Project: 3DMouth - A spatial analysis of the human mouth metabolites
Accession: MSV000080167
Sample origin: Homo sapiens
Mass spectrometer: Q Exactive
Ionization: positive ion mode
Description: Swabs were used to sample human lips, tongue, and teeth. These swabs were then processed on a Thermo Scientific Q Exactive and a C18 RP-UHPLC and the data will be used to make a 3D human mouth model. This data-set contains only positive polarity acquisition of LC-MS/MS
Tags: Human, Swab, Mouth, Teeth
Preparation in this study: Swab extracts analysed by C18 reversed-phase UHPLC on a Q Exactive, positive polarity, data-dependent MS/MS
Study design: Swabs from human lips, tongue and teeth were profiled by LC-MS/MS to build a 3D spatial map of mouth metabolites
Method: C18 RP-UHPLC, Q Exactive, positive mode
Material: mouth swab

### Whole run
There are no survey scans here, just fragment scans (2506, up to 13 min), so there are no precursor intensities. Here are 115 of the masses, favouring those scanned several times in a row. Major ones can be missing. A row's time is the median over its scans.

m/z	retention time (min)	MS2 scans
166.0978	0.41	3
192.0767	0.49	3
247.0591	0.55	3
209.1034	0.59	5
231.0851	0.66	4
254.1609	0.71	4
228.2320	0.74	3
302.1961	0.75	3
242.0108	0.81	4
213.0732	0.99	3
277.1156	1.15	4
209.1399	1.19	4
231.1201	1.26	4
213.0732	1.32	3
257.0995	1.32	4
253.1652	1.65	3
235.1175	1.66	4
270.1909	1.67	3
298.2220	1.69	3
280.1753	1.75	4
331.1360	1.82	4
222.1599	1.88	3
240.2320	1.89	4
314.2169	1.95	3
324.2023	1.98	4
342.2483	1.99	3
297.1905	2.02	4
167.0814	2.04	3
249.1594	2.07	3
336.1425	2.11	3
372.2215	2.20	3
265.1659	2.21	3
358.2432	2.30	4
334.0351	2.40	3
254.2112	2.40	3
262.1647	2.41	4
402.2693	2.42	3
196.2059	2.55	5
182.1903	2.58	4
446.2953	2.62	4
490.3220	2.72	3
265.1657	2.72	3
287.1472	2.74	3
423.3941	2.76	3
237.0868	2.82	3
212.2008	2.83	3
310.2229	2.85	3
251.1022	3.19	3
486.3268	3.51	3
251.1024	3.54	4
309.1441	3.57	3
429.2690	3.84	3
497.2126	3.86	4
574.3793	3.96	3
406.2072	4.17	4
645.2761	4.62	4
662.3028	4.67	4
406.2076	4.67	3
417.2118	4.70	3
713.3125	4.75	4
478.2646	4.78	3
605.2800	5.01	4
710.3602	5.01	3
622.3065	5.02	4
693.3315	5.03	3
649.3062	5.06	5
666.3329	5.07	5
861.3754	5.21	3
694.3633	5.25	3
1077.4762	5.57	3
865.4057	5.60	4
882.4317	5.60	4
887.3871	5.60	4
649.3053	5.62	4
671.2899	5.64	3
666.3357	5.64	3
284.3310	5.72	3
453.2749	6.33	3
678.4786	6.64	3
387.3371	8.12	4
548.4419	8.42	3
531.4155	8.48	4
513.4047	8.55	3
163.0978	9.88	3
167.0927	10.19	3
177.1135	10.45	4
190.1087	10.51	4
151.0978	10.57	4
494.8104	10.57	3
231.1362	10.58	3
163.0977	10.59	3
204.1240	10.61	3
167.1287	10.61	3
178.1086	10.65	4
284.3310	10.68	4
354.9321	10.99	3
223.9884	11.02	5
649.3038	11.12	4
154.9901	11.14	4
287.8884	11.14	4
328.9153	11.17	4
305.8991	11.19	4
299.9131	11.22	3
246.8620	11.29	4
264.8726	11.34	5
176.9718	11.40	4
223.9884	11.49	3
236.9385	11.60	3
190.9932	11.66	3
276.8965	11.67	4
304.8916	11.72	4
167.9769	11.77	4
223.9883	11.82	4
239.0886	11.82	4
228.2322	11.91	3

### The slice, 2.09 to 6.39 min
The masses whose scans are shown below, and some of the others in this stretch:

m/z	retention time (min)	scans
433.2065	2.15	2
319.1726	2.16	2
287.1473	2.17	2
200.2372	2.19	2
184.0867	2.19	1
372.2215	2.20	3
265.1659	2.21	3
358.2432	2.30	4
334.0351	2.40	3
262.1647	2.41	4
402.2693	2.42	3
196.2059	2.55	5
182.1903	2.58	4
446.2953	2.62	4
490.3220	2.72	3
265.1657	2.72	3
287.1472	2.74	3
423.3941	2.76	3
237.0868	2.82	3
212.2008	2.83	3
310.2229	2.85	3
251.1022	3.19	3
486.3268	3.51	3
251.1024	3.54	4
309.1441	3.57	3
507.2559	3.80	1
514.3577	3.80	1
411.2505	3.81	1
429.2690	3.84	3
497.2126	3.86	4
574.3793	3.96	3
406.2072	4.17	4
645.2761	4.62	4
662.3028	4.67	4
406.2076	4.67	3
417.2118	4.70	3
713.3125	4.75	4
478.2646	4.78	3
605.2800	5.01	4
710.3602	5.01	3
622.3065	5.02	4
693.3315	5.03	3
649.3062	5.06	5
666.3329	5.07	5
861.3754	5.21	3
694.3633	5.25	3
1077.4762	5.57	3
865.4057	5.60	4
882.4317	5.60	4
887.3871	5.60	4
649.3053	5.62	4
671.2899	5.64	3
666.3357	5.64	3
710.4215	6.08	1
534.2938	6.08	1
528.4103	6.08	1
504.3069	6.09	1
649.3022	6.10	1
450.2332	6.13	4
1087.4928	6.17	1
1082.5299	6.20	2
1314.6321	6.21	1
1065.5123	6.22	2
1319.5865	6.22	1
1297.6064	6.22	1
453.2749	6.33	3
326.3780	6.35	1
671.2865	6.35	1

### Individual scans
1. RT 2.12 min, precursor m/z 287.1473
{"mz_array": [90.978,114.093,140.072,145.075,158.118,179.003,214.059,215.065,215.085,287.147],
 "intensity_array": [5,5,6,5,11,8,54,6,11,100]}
Tentative composition C13H20N4NaO2+. Another ion of the same compound would help confirm this. Confidence 0.63.
Annotated peaks:
  90.978 C3NaO2+
  114.093 C6H12NO+
  140.072 C7H10NO2+
  158.118 C8H16NO2+
  214.059 C9H9N3NaO2+ (loss of C4H11N)
  287.147 C13H20N4NaO2+ precursor

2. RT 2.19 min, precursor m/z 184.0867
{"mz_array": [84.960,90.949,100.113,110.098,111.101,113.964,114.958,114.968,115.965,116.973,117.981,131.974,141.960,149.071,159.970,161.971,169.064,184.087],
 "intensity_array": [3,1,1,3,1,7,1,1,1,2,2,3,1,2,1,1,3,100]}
Reads as inorganic or metal-containing ion. Confidence 0.80.

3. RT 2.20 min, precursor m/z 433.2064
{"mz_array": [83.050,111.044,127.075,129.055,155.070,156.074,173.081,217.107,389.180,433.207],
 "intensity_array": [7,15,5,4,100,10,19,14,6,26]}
Tentatively 1,4,7,14,17,20-hexaoxacyclohexacosane-8,13,21,26-tetrone, O=C1CCCCC(=O)OCCOCCOC(=O)CCCCC(=O)OCCOCCO1 (C20H32O10, [M+H]+). Confidence 0.67. Likely class: Carboxylic acids and derivatives.
Chance of each structure for C20H32O10 [M+H]+:
  1,4,7,14,17,20-hexaoxacyclohexacosane-8,13,21,26-tetrone, O=C1CCCCC(=O)OCCOCCOC(=O)CCCCC(=O)OCCOCCO1: 67%
  not listed: 33%
Annotated peaks:
  83.050 C5H7O+
  111.044 C6H7O2+
  127.075 C7H11O2+
  129.055 C6H9O3+
  173.081 C8H13O4+
  217.107 C10H17O5+
  389.180 C18H29O9+ (loss of C2H4O)
  433.207 C20H33O10+ precursor

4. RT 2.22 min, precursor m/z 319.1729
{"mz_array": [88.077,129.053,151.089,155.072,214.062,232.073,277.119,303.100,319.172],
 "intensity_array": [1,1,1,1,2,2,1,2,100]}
Tentative composition C13H28NaO7+. Another ion of the same compound would help confirm this.

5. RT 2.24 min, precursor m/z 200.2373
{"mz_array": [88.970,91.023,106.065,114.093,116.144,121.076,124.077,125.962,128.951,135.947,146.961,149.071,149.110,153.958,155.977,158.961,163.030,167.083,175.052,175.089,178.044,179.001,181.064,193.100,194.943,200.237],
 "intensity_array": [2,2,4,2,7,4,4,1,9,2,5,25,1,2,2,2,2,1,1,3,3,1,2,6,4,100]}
Tentative composition C13H30N+. A better scan would help confirm this.

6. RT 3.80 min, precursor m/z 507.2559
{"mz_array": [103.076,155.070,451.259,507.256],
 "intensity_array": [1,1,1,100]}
Likely formula C22H44O10 ([M+K]+, ion C22H44KO10+). Another ion of the same compound would help confirm this. Confidence 0.80.
Annotated peaks:
  103.076 C5H11O2+
  507.256 C22H44KO10+ precursor

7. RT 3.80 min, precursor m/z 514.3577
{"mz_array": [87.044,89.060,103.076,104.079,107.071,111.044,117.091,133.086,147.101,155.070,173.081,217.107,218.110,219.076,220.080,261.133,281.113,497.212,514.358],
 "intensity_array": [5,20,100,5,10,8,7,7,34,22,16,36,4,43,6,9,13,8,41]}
Tentative composition C24H52NO10+. Another ion of the same compound would help confirm this. Confidence 0.72.
Annotated peaks:
  87.044 C4H7O2+
  89.060 C4H9O2+
  103.076 C5H11O2+
  107.071 C4H11O3+
  111.044 C6H7O2+
  117.091 C6H13O2+
  147.101 C7H15O3+
  173.081 C8H13O4+
  217.107 C10H17O5+
  261.133 C12H21O6+
  514.358 C24H52NO10+ precursor

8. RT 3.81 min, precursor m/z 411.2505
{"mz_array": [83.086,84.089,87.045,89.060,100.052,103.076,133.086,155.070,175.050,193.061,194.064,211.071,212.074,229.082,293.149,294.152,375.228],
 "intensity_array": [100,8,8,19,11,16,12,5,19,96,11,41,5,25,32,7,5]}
Fragments with one fitting formula: 89.060 C4H9O2+, 87.045 C4H7O2+, 83.086 C6H11+. Commonly read as 89.060 (polyethylene glycol unit), though other structures fit. Ranked ion formulas (unconfirmed): C21H35N2O6+, score 0.28. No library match.

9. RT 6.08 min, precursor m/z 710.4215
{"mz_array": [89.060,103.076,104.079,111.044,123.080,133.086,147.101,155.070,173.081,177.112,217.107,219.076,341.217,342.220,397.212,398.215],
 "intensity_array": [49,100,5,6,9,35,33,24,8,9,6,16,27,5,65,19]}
Fragments with one fitting formula: 89.060 C4H9O2+. Commonly read as 89.060 (polyethylene glycol unit), though other structures fit. Ranked ion formulas (unconfirmed): C34H65NO12P+, score 0.20. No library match.

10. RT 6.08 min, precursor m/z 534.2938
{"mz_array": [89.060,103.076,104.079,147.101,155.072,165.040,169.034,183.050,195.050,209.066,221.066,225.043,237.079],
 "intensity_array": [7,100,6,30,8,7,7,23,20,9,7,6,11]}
Tentative composition C22H48NO11S+. A better scan would help confirm this. Confidence 0.72.
Annotated peaks:
  89.060 C4H9O2+
  103.076 C5H11O2+
  147.101 C7H15O3+
  165.040 C5H9O6+
  169.034 C4H9O7+
  183.050 C5H11O7+
  225.043 C7H13O6S+

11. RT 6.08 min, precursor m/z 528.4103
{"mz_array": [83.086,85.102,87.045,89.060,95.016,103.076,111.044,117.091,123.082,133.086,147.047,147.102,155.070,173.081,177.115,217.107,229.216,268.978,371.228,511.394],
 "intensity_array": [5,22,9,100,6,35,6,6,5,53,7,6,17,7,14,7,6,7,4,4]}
Likely formula C26H54O9 ([M+NH4]+, ion C26H58NO9+). Confidence 0.89. Likely class: Organooxygen compounds.
Chance of each structure for C26H54O9 [M+NH4]+:
  CCCCCCCCCCOCCOCCOCCOCCOCCOCCOCCOCCO: 47%
  CC(C)CCCCCCCOCCOCCOCCOCCOCCOCCOCCOCCO: 8%
  CCCCCC(CCC)COCCOCCOCCOCCOCCOCCOCCOCCO: 4%
  not listed: 41%
Annotated peaks:
  83.086 C6H11+
  85.102 C6H13+
  87.045 C4H7O2+
  89.060 C4H9O2+
  103.076 C5H11O2+
  111.044 C6H7O2+
  117.091 C6H13O2+
  123.082 C8H11O+
  147.102 C7H15O3+
  173.081 C8H13O4+
  217.107 C10H17O5+
  229.216 C14H29O2+
  371.228 C16H35O9+

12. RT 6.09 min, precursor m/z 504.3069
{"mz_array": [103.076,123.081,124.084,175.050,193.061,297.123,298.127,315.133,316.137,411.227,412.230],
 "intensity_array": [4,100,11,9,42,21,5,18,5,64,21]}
Likely formula C27H38N2O6 ([M+NH4]+, ion C27H42N3O6+). Confidence 0.88.
Annotated peaks:
  103.076 C5H11O2+
  123.081 C8H11O+
  175.050 C9H7N2O2+
  193.061 C9H9N2O3+
  315.133 C17H19N2O4+
  411.227 C24H31N2O4+

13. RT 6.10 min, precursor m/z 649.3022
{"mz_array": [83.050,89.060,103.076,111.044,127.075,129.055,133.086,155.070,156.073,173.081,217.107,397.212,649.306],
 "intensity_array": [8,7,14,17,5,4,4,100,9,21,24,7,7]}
Tentative composition C30H49O15+. Confidence 0.66.
Chance of each structure for C30H48O15 [M+H]+:
  O=C1CCCCC(=O)OCCOCCOC(=O)CCCCC(=O)OCCOCCOC(=O)CCCCC(=O)OCCOCCO1 (in silico): 22%
  not listed: 78%
Annotated peaks:
  83.050 C5H7O+
  89.060 C4H9O2+
  103.076 C5H11O2+
  111.044 C6H7O2+
  127.075 C7H11O2+
  129.055 C6H9O3+
  173.081 C8H13O4+
  217.107 C10H17O5+
  397.212 C17H33O10+
  649.306 C30H49O15+ precursor

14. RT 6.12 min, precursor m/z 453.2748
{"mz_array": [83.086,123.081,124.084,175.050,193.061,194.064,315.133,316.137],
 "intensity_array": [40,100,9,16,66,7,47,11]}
Tentative composition C27H37N2O4+. Confidence 0.52.
Annotated peaks:
  83.086 C6H11+
  123.081 C8H11O+
  175.050 C9H7N2O2+
  193.061 C9H9N2O3+
  315.133 C17H19N2O4+

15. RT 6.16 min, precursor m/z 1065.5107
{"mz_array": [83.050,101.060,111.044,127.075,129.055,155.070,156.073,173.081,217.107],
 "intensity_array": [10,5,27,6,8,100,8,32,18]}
Tentative composition C50H81O24+. Confidence 0.85.
Annotated peaks:
  83.050 C5H7O+
  101.060 C5H9O2+
  111.044 C6H7O2+
  127.075 C7H11O2+
  129.055 C6H9O3+
  173.081 C8H13O4+
  217.107 C10H17O5+

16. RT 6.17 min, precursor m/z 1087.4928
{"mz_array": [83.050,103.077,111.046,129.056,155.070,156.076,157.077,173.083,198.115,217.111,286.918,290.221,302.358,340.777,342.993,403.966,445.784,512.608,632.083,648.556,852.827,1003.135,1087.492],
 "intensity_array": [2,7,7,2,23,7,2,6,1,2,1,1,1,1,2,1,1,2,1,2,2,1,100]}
Tentative composition C50H80NaO24+. Another ion of the same compound would help confirm this. Confidence 0.83.
Annotated peaks:
  83.050 C5H7O+
  103.077 C5H11O2+
  111.046 C6H7O2+
  129.056 C6H9O3+
  173.083 C8H13O4+
  1087.492 C50H80NaO24+ precursor

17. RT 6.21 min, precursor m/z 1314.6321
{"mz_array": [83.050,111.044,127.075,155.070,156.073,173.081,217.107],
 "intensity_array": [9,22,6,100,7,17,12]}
Likely formula C30H48O15 ([2M+NH4]+, ion C60H100NO30+). Confidence 0.89. Likely class: Carboxylic acids and derivatives. Another ion of the same compound would help confirm this.
Annotated peaks:
  83.050 C5H7O+
  111.044 C6H7O2+
  127.075 C7H11O2+
  173.081 C8H13O4+
  217.107 C10H17O5+

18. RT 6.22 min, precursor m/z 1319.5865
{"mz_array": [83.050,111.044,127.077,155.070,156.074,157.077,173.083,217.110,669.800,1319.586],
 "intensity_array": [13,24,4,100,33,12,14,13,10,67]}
Elutes with scan 17, and the two masses fit one molecule, C30H48O15, as [2M+NH4]+ there and [2M+Na]+ here. That would make the ion C60H96NaO30+.
Annotated peaks:
  83.050 C5H7O+
  111.044 C6H7O2+
  127.077 C7H11O2+
  173.083 C8H13O4+
  1319.586 C60H96NaO30+ precursor

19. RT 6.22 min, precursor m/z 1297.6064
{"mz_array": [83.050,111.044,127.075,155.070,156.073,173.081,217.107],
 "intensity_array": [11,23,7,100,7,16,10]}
Elutes with scan 17, and the two masses fit one molecule, C30H48O15, as [2M+NH4]+ there and [2M+H]+ here. The ion is then C60H97O30+.
Annotated peaks:
  83.050 C5H7O+
  111.044 C6H7O2+
  127.075 C7H11O2+
  173.081 C8H13O4+
  217.107 C10H17O5+

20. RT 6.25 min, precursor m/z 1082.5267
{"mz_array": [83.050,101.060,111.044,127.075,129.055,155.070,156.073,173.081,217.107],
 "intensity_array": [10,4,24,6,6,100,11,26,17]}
Tentative composition C50H84NO24+. Another ion of the same compound would help confirm this. Confidence 0.50.
Annotated peaks:
  83.050 C5H7O+
  101.060 C5H9O2+
  111.044 C6H7O2+
  127.075 C7H11O2+
  129.055 C6H9O3+
  173.081 C8H13O4+
  217.107 C10H17O5+

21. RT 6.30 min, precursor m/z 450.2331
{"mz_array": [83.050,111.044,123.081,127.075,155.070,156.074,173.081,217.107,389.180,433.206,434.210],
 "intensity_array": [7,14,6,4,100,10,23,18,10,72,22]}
[M+NH4]+ of C20H32O10, probably 1,4,7,14,17,20-hexaoxacyclohexacosane-8,13,21,26-tetrone, O=C1CCCCC(=O)OCCOCCOC(=O)CCCCC(=O)OCCOCCO1. Confidence 0.74. Likely class: Carboxylic acids and derivatives.
Chance of each structure for C20H32O10 [M+NH4]+:
  1,4,7,14,17,20-hexaoxacyclohexacosane-8,13,21,26-tetrone, O=C1CCCCC(=O)OCCOCCOC(=O)CCCCC(=O)OCCOCCO1: 74%
  not listed: 26%
Annotated peaks:
  83.050 C5H7O+
  111.044 C6H7O2+
  123.081 C8H11O+
  127.075 C7H11O2+
  173.081 C8H13O4+
  217.107 C10H17O5+
  389.180 C18H29O9+ (loss of C2H7NO)
  433.206 C20H33O10+ (loss of NH3)

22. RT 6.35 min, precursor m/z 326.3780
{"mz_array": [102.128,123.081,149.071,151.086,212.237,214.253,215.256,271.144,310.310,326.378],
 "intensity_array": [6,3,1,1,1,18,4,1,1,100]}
Tentative composition C22H48N+. Confidence 0.77.
Annotated peaks:
  102.128 C6H16N+
  212.237 C14H30N+
  214.253 C14H32N+
  326.378 C22H48N+ precursor

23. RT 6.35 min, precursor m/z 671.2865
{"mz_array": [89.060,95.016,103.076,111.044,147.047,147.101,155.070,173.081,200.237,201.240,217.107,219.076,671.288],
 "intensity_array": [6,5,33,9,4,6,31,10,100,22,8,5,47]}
Composition C30H48NaO15+; not identified further. Another ion of the same compound would help confirm this. Some main peaks are unassigned, so the spectrum may be mixed.

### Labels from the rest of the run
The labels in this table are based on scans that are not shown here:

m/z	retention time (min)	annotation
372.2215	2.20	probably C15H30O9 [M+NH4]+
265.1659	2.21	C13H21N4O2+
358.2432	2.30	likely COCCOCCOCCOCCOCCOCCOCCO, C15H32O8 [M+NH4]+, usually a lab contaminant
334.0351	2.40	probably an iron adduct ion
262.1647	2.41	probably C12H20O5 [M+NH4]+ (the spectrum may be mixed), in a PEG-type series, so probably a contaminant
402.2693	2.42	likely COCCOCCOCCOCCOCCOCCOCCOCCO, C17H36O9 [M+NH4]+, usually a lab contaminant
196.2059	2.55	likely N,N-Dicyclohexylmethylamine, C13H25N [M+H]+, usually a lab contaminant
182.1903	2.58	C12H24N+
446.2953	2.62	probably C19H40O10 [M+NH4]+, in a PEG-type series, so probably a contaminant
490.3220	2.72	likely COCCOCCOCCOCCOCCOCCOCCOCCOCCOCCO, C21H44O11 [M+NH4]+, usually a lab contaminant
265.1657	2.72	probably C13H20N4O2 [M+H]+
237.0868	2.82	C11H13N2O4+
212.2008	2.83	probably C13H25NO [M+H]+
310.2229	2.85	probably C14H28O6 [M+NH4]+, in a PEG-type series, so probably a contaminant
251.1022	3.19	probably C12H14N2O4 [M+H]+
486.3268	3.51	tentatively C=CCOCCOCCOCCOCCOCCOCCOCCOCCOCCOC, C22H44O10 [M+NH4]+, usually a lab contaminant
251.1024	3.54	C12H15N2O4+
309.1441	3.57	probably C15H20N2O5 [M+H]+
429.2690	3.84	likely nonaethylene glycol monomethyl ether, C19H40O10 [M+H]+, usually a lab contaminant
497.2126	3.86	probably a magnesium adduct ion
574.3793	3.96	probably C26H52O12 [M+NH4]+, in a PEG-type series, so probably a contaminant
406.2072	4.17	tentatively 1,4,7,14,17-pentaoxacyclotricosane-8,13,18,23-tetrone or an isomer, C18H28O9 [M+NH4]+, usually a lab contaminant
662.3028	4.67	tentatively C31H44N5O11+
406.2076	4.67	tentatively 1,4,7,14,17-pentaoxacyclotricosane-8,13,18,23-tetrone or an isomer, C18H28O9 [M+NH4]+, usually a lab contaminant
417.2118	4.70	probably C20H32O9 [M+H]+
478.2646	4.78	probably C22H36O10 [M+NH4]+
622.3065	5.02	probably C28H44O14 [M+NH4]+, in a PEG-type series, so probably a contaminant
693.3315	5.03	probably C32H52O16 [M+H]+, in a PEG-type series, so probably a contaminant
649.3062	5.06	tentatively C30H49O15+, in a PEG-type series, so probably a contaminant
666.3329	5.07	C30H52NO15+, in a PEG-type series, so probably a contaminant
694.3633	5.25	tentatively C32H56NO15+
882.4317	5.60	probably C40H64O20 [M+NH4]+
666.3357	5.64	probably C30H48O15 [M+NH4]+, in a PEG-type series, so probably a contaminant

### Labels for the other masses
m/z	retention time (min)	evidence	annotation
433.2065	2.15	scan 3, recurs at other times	tentatively 1,4,7,14,17,20-hexaoxacyclohexacosane-8,13,21,26-tetrone, C20H32O10 [M+H]+, usually a lab contaminant (perhaps background, or a peak's tail)
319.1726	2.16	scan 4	tentatively C13H28NaO7+
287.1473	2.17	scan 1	tentatively C13H20N4NaO2+
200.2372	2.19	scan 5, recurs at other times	tentatively C13H30N+ (perhaps background, or a peak's tail)
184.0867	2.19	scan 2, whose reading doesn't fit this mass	not assigned
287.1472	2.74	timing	probably [M+Na]+ of the molecule that gives 265.1657 (C13H20N4O2)
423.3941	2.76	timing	probably [2M+H]+ of the molecule that gives 212.2008 (C13H25NO)
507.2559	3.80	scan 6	probably C22H44O10 [M+K]+
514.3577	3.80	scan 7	tentatively C24H52NO10+, in a PEG-type series, so probably a contaminant
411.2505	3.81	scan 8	not assigned
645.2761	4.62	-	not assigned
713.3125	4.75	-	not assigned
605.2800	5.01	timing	probably [M+H]+ of the molecule that gives 622.3065 (C28H44O14), in a PEG-type series, so probably a contaminant
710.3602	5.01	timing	probably [M+NH4]+ of the molecule that gives 693.3315 (C32H52O16), in a PEG-type series, so probably a contaminant
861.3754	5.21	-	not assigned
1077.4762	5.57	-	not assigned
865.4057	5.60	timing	probably [M+H]+ of the molecule that gives 882.4317 (C40H64O20)
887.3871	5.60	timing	probably [M+Na]+ of the molecule that gives 882.4317 (C40H64O20)
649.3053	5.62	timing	probably [M+H]+ of the molecule that gives 666.3357 (C30H48O15), in a PEG-type series, so probably a contaminant
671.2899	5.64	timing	probably [M+Na]+ of the molecule that gives 666.3357 (C30H48O15), in a PEG-type series, so probably a contaminant
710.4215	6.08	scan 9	not assigned
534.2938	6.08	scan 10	tentatively C22H48NO11S+
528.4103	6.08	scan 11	probably C26H54O9 [M+NH4]+
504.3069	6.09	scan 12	probably C27H38N2O6 [M+NH4]+
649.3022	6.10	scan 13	tentatively C30H49O15+
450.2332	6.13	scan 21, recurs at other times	likely 1,4,7,14,17,20-hexaoxacyclohexacosane-8,13,21,26-tetrone, C20H32O10 [M+NH4]+, usually a lab contaminant (perhaps background, or a peak's tail)
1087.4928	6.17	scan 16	tentatively C50H80NaO24+
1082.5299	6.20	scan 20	tentatively C50H84NO24+
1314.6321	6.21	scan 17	probably C30H48O15 [2M+NH4]+
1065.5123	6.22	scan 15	tentatively C50H81O24+
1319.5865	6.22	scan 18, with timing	probably [2M+Na]+ of the molecule that gives 1314.6321 (C30H48O15)
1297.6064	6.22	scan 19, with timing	probably [2M+H]+ of the molecule that gives 1314.6321 (C30H48O15)
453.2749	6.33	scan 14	tentatively C27H37N2O4+
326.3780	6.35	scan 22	tentatively C22H48N+
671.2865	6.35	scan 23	probably C30H48NaO15+ (the spectrum may be mixed)

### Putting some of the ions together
- At 2.72 min, 2 masses probably come from one molecule, C13H20N4O2: 265.1657 [M+H]+ and 287.1472 [M+Na]+.
- At 2.83 min, 2 masses probably come from one molecule, C13H25NO: 212.2008 [M+H]+ and 423.3941 [2M+H]+.
- At 5.02 min, 2 masses probably come from one molecule, C28H44O14, in a PEG-type series, so probably a contaminant: 622.3065 [M+NH4]+ and 605.2800 [M+H]+.
- At 5.03 min, 2 masses probably come from one molecule, C32H52O16, in a PEG-type series, so probably a contaminant: 693.3315 [M+H]+ and 710.3602 [M+NH4]+.
- At 5.60 min, 3 masses probably come from one molecule, C40H64O20: 882.4317 [M+NH4]+, 865.4057 [M+H]+ and 887.3871 [M+Na]+.
- At 5.64 min, 3 masses probably come from one molecule, C30H48O15, in a PEG-type series, so probably a contaminant: 666.3357 [M+NH4]+, 649.3053 [M+H]+ and 671.2899 [M+Na]+.
- At 6.21 min, 3 masses probably come from one molecule, C30H48O15: 1314.6321 [2M+NH4]+, 1297.6064 [2M+H]+ and 1319.5865 [2M+Na]+.